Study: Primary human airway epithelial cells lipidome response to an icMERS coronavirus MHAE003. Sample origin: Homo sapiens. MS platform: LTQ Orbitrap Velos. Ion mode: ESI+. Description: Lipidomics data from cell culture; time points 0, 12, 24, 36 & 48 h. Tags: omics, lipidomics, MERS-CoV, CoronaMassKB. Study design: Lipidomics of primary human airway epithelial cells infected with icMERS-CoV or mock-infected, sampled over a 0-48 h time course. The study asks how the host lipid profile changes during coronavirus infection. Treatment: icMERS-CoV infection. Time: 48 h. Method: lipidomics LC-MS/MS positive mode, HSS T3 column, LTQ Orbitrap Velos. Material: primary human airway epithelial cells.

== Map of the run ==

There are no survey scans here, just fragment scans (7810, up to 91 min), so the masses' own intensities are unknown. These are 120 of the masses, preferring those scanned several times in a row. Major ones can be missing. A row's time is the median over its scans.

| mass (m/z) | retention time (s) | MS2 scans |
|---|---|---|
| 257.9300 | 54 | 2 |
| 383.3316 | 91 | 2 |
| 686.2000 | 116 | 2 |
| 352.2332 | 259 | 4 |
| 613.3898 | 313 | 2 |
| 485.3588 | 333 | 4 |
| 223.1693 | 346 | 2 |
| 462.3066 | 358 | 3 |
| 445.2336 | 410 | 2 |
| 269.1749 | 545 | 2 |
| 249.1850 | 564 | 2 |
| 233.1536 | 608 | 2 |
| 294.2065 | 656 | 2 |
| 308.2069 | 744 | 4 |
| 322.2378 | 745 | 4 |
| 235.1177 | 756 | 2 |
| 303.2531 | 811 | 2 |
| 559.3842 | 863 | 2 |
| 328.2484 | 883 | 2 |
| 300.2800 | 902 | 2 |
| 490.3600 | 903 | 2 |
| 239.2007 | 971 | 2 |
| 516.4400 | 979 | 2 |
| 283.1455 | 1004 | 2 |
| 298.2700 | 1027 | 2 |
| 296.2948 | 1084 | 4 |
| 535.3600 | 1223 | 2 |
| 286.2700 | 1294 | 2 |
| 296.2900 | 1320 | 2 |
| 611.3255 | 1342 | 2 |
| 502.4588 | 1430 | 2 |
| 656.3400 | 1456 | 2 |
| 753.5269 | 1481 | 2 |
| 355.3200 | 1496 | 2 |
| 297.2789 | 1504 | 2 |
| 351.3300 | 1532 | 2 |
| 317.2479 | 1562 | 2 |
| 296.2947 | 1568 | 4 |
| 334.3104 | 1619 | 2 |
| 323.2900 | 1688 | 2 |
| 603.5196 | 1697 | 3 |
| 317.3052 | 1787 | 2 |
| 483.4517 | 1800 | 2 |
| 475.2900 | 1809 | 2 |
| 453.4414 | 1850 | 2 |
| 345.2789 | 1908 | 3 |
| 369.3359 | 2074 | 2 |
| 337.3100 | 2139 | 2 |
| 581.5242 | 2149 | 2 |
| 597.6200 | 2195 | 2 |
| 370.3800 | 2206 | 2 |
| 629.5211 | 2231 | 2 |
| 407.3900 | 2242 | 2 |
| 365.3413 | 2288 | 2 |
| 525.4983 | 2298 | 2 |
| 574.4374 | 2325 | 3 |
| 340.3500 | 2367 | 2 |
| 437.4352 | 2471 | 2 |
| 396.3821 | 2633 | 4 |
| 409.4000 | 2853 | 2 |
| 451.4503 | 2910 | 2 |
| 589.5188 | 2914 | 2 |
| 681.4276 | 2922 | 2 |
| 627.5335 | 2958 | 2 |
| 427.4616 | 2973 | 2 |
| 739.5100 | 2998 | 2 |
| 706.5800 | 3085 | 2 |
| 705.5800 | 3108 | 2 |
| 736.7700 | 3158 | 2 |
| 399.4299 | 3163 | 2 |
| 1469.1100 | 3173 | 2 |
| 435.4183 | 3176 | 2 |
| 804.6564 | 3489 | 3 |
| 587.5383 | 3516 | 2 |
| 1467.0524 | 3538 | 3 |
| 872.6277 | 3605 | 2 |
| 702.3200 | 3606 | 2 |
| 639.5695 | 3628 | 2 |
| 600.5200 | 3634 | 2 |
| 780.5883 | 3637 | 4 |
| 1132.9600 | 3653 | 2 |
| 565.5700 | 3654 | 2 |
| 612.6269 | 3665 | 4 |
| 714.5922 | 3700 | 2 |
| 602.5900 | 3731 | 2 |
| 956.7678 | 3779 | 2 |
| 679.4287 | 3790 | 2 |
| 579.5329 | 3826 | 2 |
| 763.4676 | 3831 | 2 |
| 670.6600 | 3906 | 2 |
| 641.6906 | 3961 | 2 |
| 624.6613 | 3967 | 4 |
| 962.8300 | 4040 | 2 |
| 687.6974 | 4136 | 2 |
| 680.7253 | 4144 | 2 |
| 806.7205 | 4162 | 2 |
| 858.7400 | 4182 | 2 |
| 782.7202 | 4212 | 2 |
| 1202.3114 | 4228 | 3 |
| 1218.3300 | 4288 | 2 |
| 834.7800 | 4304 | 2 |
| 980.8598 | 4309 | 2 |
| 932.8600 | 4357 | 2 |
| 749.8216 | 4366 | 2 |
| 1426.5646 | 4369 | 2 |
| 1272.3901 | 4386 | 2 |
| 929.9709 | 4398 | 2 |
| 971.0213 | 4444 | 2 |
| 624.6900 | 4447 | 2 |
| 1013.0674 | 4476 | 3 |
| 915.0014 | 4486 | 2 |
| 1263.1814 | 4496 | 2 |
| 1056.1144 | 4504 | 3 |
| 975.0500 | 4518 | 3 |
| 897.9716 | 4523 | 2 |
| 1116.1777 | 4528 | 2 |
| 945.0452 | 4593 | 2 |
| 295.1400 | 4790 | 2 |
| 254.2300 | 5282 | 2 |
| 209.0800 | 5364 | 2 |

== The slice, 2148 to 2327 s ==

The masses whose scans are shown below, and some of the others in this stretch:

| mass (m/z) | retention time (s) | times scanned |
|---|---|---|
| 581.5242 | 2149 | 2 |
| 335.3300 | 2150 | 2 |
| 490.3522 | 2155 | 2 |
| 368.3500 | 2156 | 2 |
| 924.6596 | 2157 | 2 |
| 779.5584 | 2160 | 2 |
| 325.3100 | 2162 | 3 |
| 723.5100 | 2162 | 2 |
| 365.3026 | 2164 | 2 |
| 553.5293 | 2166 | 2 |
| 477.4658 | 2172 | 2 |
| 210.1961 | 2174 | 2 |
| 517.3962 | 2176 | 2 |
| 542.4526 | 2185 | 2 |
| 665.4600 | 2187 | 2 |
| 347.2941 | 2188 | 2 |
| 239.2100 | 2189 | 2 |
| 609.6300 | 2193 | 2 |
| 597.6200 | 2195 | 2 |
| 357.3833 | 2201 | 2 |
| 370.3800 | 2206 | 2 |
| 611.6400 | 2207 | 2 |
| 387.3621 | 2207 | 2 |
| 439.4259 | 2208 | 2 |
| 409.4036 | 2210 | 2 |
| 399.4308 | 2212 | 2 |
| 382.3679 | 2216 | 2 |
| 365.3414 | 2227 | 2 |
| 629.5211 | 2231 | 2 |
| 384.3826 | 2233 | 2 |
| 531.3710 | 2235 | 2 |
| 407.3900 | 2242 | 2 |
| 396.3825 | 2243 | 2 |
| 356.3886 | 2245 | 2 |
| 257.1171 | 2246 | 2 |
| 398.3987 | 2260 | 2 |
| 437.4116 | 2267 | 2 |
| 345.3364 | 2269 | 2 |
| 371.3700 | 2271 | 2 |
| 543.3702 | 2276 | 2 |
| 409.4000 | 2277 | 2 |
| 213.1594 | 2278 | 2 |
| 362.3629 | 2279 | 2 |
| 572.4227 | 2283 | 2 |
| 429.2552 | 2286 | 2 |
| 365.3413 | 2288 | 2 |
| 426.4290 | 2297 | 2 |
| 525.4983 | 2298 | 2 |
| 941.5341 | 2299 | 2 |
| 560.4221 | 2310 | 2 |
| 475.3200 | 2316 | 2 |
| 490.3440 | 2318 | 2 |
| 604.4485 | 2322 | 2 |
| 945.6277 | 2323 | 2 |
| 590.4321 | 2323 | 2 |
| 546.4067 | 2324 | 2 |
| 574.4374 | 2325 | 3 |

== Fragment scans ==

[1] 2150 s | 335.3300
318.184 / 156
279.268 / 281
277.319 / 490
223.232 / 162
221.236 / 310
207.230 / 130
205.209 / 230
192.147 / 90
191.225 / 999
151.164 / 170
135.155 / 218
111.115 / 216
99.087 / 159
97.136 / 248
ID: The ion is C23H43O+. A better scan would help confirm this. Much of the strong signal is not assigned to this ion.

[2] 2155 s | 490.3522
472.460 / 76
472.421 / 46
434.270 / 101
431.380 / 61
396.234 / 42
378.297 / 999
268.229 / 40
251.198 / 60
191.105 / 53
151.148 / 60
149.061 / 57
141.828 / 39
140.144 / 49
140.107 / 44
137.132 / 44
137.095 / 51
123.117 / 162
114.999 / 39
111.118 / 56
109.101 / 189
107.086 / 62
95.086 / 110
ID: Tentative composition C29H48NO5+.

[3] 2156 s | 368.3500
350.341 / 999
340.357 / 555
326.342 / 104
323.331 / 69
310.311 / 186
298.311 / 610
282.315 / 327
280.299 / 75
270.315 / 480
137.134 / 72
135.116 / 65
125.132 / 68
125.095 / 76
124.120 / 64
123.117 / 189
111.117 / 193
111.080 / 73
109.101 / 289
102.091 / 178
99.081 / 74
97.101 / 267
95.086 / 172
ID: Tentative composition C23H46NO2+. A better scan would help confirm this. (p = 0.66).
Peaks: 95.086 = C7H11+; 97.101 = C7H13+; 99.081 = C6H11O+; 102.091 = C5H12NO+; 109.101 = C8H13+; 111.080 = C7H11O+; 111.117 = C8H15+; 123.117 = C9H15+; 125.095 = C8H13O+; 125.132 = C9H17+; 135.116 = C10H15+; 137.134 = C10H17+; 270.315 = C18H40N+ (C5H6O2 lost); 280.299 = C19H38N+ (C4H8O2 lost); 282.315 = C19H40N+ (C4H6O2 lost); 298.311 = C19H40NO+ (C4H6O lost); 310.311 = C20H40NO+ (C3H6O lost); 323.331 = C22H43O+ (CH3NO lost); 326.342 = C21H44NO+ (C2H2O lost); 340.357 = C22H46NO+ (CO lost); 350.341 = C23H44NO+ (H2O lost)

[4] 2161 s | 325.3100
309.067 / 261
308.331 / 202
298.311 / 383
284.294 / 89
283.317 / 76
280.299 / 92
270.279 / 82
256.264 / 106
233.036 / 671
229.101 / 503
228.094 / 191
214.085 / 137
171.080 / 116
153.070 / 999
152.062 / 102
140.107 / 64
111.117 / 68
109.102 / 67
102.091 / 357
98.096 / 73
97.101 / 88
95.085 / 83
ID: Low-mass fragments fit 111.117 C8H15+, 109.102 C8H13+, 98.096 C6H12N+, 97.101 C7H13+, 95.085 C7H11+.

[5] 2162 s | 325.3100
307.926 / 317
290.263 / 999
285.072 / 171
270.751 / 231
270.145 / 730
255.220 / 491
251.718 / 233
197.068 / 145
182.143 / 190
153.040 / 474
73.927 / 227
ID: Tentative composition C21H41O2+. Much of the strong signal is not assigned to this ion.

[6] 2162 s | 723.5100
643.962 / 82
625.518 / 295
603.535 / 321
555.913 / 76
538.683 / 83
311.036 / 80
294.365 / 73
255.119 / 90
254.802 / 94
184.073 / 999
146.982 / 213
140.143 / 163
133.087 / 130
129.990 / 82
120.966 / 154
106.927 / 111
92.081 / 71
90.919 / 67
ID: Low-mass fragments fit 140.143 C9H18N+, 133.087 C6H13O3+.

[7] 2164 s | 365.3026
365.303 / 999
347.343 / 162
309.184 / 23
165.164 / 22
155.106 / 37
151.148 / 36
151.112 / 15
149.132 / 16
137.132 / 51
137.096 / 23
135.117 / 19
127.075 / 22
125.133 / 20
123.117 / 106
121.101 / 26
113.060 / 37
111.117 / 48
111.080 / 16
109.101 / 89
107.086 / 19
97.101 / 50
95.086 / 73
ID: Low-mass fragments fit 165.164 C12H21+, 151.148 C11H19+, 149.132 C11H17+, 137.132 C10H17+, 135.117 C10H15+, 125.133 C9H17+, 123.117 C9H15+, 121.101 C9H13+, 111.117 C8H15+, 109.101 C8H13+, 107.086 C8H11+, 97.101 C7H13+, 95.086 C7H11+.

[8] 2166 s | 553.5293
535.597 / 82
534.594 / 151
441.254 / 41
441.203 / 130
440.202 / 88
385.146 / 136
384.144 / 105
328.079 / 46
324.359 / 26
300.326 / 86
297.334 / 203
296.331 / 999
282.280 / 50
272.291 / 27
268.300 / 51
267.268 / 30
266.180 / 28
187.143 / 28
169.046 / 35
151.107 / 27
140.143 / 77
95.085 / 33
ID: Formula candidates: C34H69N2O3+, score 0.19. Low-mass fragments fit 140.143 C9H18N+.

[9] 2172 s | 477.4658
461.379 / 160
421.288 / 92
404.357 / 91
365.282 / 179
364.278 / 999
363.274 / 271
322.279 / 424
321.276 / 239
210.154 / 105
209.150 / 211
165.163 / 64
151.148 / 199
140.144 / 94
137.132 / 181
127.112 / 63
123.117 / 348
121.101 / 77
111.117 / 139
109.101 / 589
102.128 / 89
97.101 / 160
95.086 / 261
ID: Tentative composition C32H61O2+. A better scan would help confirm this.

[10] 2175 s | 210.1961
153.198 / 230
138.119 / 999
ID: The ion is C12H24N3+. A better scan would help confirm this. Much of the strong signal is not assigned to this ion.

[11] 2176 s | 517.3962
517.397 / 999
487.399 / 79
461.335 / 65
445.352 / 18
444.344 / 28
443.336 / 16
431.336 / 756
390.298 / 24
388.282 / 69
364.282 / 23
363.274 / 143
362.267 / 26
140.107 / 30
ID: Formula candidates: C26H53N4O6+, score 0.22; C31H53N2O4+, score 0.19.

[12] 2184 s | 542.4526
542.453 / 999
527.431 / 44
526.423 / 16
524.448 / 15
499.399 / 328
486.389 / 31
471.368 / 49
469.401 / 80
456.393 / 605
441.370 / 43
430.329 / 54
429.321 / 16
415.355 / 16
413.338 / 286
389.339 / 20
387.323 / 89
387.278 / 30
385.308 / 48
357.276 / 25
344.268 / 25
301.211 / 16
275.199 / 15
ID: Formula candidates: C35H60NO3+, score 0.21.

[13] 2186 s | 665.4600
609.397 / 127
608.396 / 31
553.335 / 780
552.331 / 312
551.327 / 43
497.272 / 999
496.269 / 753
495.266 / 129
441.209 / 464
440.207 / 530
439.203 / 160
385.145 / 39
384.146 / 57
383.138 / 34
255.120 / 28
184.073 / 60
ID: Tentative composition C42H64O4P+. The selected precursor is its M+2 isotope peak.

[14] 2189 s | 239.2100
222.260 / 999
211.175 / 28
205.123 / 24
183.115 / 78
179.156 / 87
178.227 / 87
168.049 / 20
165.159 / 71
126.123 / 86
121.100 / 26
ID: The ion is C14H27N2O+. A better scan would help confirm this. Much of the strong signal is not assigned to this ion.

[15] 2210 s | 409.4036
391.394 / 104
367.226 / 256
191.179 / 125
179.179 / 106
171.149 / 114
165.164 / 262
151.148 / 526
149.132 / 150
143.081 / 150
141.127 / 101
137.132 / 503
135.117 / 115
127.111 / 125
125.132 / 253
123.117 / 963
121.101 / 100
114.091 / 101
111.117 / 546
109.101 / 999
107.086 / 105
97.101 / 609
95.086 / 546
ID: Likely formula C27H52O2 ([M+H]+, ion C27H53O2+). (p = 0.93).
Peaks: 95.086 = C7H11+; 97.101 = C7H13+; 107.086 = C8H11+; 109.101 = C8H13+; 111.117 = C8H15+; 121.101 = C9H13+; 123.117 = C9H15+; 125.132 = C9H17+; 127.111 = C8H15O+; 135.117 = C10H15+; 137.132 = C10H17+; 141.127 = C9H17O+; 149.132 = C11H17+; 151.148 = C11H19+; 165.164 = C12H21+; 179.179 = C13H23+; 191.179 = C14H23+; 391.394 = C27H51O+ (H2O lost)

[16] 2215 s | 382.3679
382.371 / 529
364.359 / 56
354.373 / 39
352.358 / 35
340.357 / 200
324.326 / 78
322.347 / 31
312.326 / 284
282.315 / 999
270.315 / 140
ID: Likely formula C24H47NO2 ([M+H]+, ion C24H48NO2+). (p = 0.72).
Peaks: 270.315 = C18H40N+; 282.315 = C19H40N+; 312.326 = C20H42NO+ (C4H6O lost); 324.326 = C21H42NO+ (C3H6O lost); 340.357 = C22H46NO+ (C2H2O lost); 364.359 = C24H46NO+ (H2O lost); 382.371 = precursor

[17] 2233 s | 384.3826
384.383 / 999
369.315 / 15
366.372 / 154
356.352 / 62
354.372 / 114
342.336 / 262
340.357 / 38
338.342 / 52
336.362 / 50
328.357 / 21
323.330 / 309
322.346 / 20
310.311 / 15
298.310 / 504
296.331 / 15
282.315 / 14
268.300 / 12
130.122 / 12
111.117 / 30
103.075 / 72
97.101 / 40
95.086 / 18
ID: Tentative composition C24H50NO2+. (p = 0.79).
Peaks: 97.101 = C7H13+; 103.075 = C5H11O2+; 111.117 = C8H15+; 298.310 = C19H40NO+ (C5H10O lost); 323.330 = C22H43O+ (C2H7NO lost); 328.357 = C21H46NO+ (C3H4O lost); 336.362 = C23H46N+ (CH4O2 lost); 338.342 = C22H44NO+ (C2H6O lost); 340.357 = C22H46NO+ (C2H4O lost); 342.336 = C21H44NO2+ (C3H6 lost); 354.372 = C23H48NO+ (CH2O lost); 356.352 = C22H46NO2+ (C2H4 lost); 366.372 = C24H48NO+ (H2O lost); 384.383 = precursor

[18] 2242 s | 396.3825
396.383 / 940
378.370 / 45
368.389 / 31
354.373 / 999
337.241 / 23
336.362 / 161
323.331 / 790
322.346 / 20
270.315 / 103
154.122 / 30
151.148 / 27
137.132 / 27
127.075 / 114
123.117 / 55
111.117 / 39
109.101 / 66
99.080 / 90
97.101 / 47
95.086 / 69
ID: Likely formula C25H49NO2 ([M+H]+, ion C25H50NO2+). (p = 0.79).
Peaks: 95.086 = C7H11+; 97.101 = C7H13+; 99.080 = C6H11O+; 109.101 = C8H13+; 123.117 = C9H15+; 127.075 = C7H11O2+; 270.315 = C18H40N+; 323.331 = C22H43O+ (C3H7NO lost); 336.362 = C23H46N+ (C2H4O2 lost); 354.373 = C23H48NO+ (C2H2O lost); 378.370 = C25H48NO+ (H2O lost); 396.383 = precursor

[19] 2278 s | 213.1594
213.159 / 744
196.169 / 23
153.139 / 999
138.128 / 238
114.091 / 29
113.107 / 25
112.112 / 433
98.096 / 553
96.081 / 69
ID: Likely formula C11H20N2O2 ([M+H]+, ion C11H21N2O2+). (p = 0.90).
Peaks: 96.081 = C6H10N+; 98.096 = C6H12N+; 112.112 = C7H14N+; 138.128 = C9H16N+ (C2H5NO2 lost); 153.139 = C9H17N2+ (C2H4O2 lost); 213.159 = precursor

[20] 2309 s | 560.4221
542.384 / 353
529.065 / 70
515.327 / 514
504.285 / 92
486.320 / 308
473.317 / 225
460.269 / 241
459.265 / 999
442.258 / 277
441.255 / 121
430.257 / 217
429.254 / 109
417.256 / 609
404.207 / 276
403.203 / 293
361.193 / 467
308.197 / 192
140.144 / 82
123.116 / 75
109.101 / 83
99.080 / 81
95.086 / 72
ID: Low-mass fragments fit 140.144 C9H18N+, 109.101 C8H13+, 95.086 C7H11+.

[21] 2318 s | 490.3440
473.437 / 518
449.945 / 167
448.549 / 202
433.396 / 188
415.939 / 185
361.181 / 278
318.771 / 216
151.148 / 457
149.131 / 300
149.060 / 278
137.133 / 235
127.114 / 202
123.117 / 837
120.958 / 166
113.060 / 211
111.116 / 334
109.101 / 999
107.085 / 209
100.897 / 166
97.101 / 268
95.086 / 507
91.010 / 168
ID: Low-mass fragments fit 151.148 C11H19+, 137.133 C10H17+, 123.117 C9H15+, 111.116 C8H15+, 109.101 C8H13+, 107.085 C8H11+, 97.101 C7H13+, 95.086 C7H11+.

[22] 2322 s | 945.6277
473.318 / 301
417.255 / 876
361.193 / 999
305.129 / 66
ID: Tentative composition C58H91O6P2+. (p = 0.65). Class: Benzene and substituted derivatives.
Structure candidates for C29H45O3P [2M+H]+, most likely first: bis(2,4-ditert-butylphenyl) methyl phosphite, COP(Oc1ccc(C(C)(C)C)cc1C(C)(C)C)Oc1ccc(C(C)(C)C)cc1C(C)(C)C (0.29); CC(C)(C)c1ccc(OP(C)(=O)Oc2ccc(C(C)(C)C)cc2C(C)(C)C)c(C(C)(C)C)c1 (0.11); none of these (0.60)

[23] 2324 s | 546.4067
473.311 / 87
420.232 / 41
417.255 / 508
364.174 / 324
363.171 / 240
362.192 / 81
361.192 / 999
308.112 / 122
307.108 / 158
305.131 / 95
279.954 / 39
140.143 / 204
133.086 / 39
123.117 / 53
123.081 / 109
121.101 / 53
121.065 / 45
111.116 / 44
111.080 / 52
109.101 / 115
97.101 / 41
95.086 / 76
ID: Low-mass fragments fit 140.143 C9H18N+, 123.117 C9H15+, 121.101 C9H13+, 95.086 C7H11+.

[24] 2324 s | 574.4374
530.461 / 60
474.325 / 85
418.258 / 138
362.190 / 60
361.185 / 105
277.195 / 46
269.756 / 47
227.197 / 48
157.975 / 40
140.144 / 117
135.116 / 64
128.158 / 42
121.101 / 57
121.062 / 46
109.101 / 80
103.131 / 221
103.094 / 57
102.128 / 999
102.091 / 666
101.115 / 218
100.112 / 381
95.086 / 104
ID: Low-mass fragments fit 140.144 C9H18N+, 135.116 C10H15+, 121.101 C9H13+, 109.101 C8H13+, 102.128 C6H16N+, 100.112 C6H14N+, 95.086 C7H11+.

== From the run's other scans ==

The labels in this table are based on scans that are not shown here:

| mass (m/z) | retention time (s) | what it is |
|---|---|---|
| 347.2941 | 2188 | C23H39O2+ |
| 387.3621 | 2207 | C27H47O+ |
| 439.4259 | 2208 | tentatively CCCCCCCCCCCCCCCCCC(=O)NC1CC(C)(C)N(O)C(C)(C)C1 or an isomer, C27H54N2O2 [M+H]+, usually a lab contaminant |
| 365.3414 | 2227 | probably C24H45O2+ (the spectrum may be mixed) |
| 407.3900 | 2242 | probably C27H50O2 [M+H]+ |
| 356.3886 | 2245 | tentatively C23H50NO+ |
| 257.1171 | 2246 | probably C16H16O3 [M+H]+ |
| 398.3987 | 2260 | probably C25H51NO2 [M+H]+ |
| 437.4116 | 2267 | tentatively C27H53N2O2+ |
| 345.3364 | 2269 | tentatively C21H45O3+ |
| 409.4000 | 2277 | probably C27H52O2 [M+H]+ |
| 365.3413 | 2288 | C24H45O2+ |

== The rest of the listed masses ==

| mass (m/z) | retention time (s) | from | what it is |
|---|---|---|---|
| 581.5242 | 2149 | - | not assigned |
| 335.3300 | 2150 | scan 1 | probably C23H43O+ (the spectrum may be mixed) |
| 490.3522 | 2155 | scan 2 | tentatively C29H48NO5+ |
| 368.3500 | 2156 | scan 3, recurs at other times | tentatively C23H46NO2+ (perhaps background, or a peak's tail) |
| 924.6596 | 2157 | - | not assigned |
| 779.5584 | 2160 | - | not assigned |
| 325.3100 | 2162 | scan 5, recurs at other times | tentatively C21H41O2+ (the spectrum may be mixed) (perhaps background, or a peak's tail) |
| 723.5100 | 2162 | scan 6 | not assigned |
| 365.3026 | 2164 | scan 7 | not assigned |
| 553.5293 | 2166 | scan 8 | not assigned |
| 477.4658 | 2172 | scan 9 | tentatively C32H61O2+ |
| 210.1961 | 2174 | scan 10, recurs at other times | probably C12H24N3+ (the spectrum may be mixed) (perhaps background, or a peak's tail) |
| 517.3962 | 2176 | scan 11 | not assigned |
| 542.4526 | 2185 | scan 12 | not assigned |
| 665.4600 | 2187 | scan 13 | perhaps an isotope peak of C42H64O4P+ |
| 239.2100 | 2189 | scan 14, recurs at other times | probably C14H27N2O+ (the spectrum may be mixed) (perhaps background, or a peak's tail) |
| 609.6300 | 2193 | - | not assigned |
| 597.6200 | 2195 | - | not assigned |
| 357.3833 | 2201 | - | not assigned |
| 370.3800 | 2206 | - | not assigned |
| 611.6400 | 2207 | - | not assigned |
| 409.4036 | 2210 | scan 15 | probably C27H52O2 [M+H]+ |
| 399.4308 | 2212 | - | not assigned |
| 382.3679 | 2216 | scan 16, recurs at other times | probably C24H47NO2 [M+H]+ (perhaps background, or a peak's tail) |
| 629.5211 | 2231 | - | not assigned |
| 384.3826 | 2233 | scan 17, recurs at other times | tentatively C24H50NO2+ (perhaps background, or a peak's tail) |
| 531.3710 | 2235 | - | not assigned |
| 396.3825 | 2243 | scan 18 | probably C25H49NO2 [M+H]+ |
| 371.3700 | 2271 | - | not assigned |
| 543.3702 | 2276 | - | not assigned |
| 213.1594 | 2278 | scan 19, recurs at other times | probably C11H20N2O2 [M+H]+ (perhaps background, or a peak's tail) |
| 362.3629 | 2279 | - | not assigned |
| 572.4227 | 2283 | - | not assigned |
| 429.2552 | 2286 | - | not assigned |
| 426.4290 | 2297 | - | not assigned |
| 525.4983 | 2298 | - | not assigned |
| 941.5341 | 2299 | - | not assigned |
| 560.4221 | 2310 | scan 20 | not assigned |
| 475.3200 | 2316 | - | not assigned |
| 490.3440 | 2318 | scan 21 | not assigned |
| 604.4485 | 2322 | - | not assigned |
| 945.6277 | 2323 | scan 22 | tentatively C58H91O6P2+ |
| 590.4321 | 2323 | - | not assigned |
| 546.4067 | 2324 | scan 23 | not assigned |
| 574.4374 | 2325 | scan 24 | not assigned |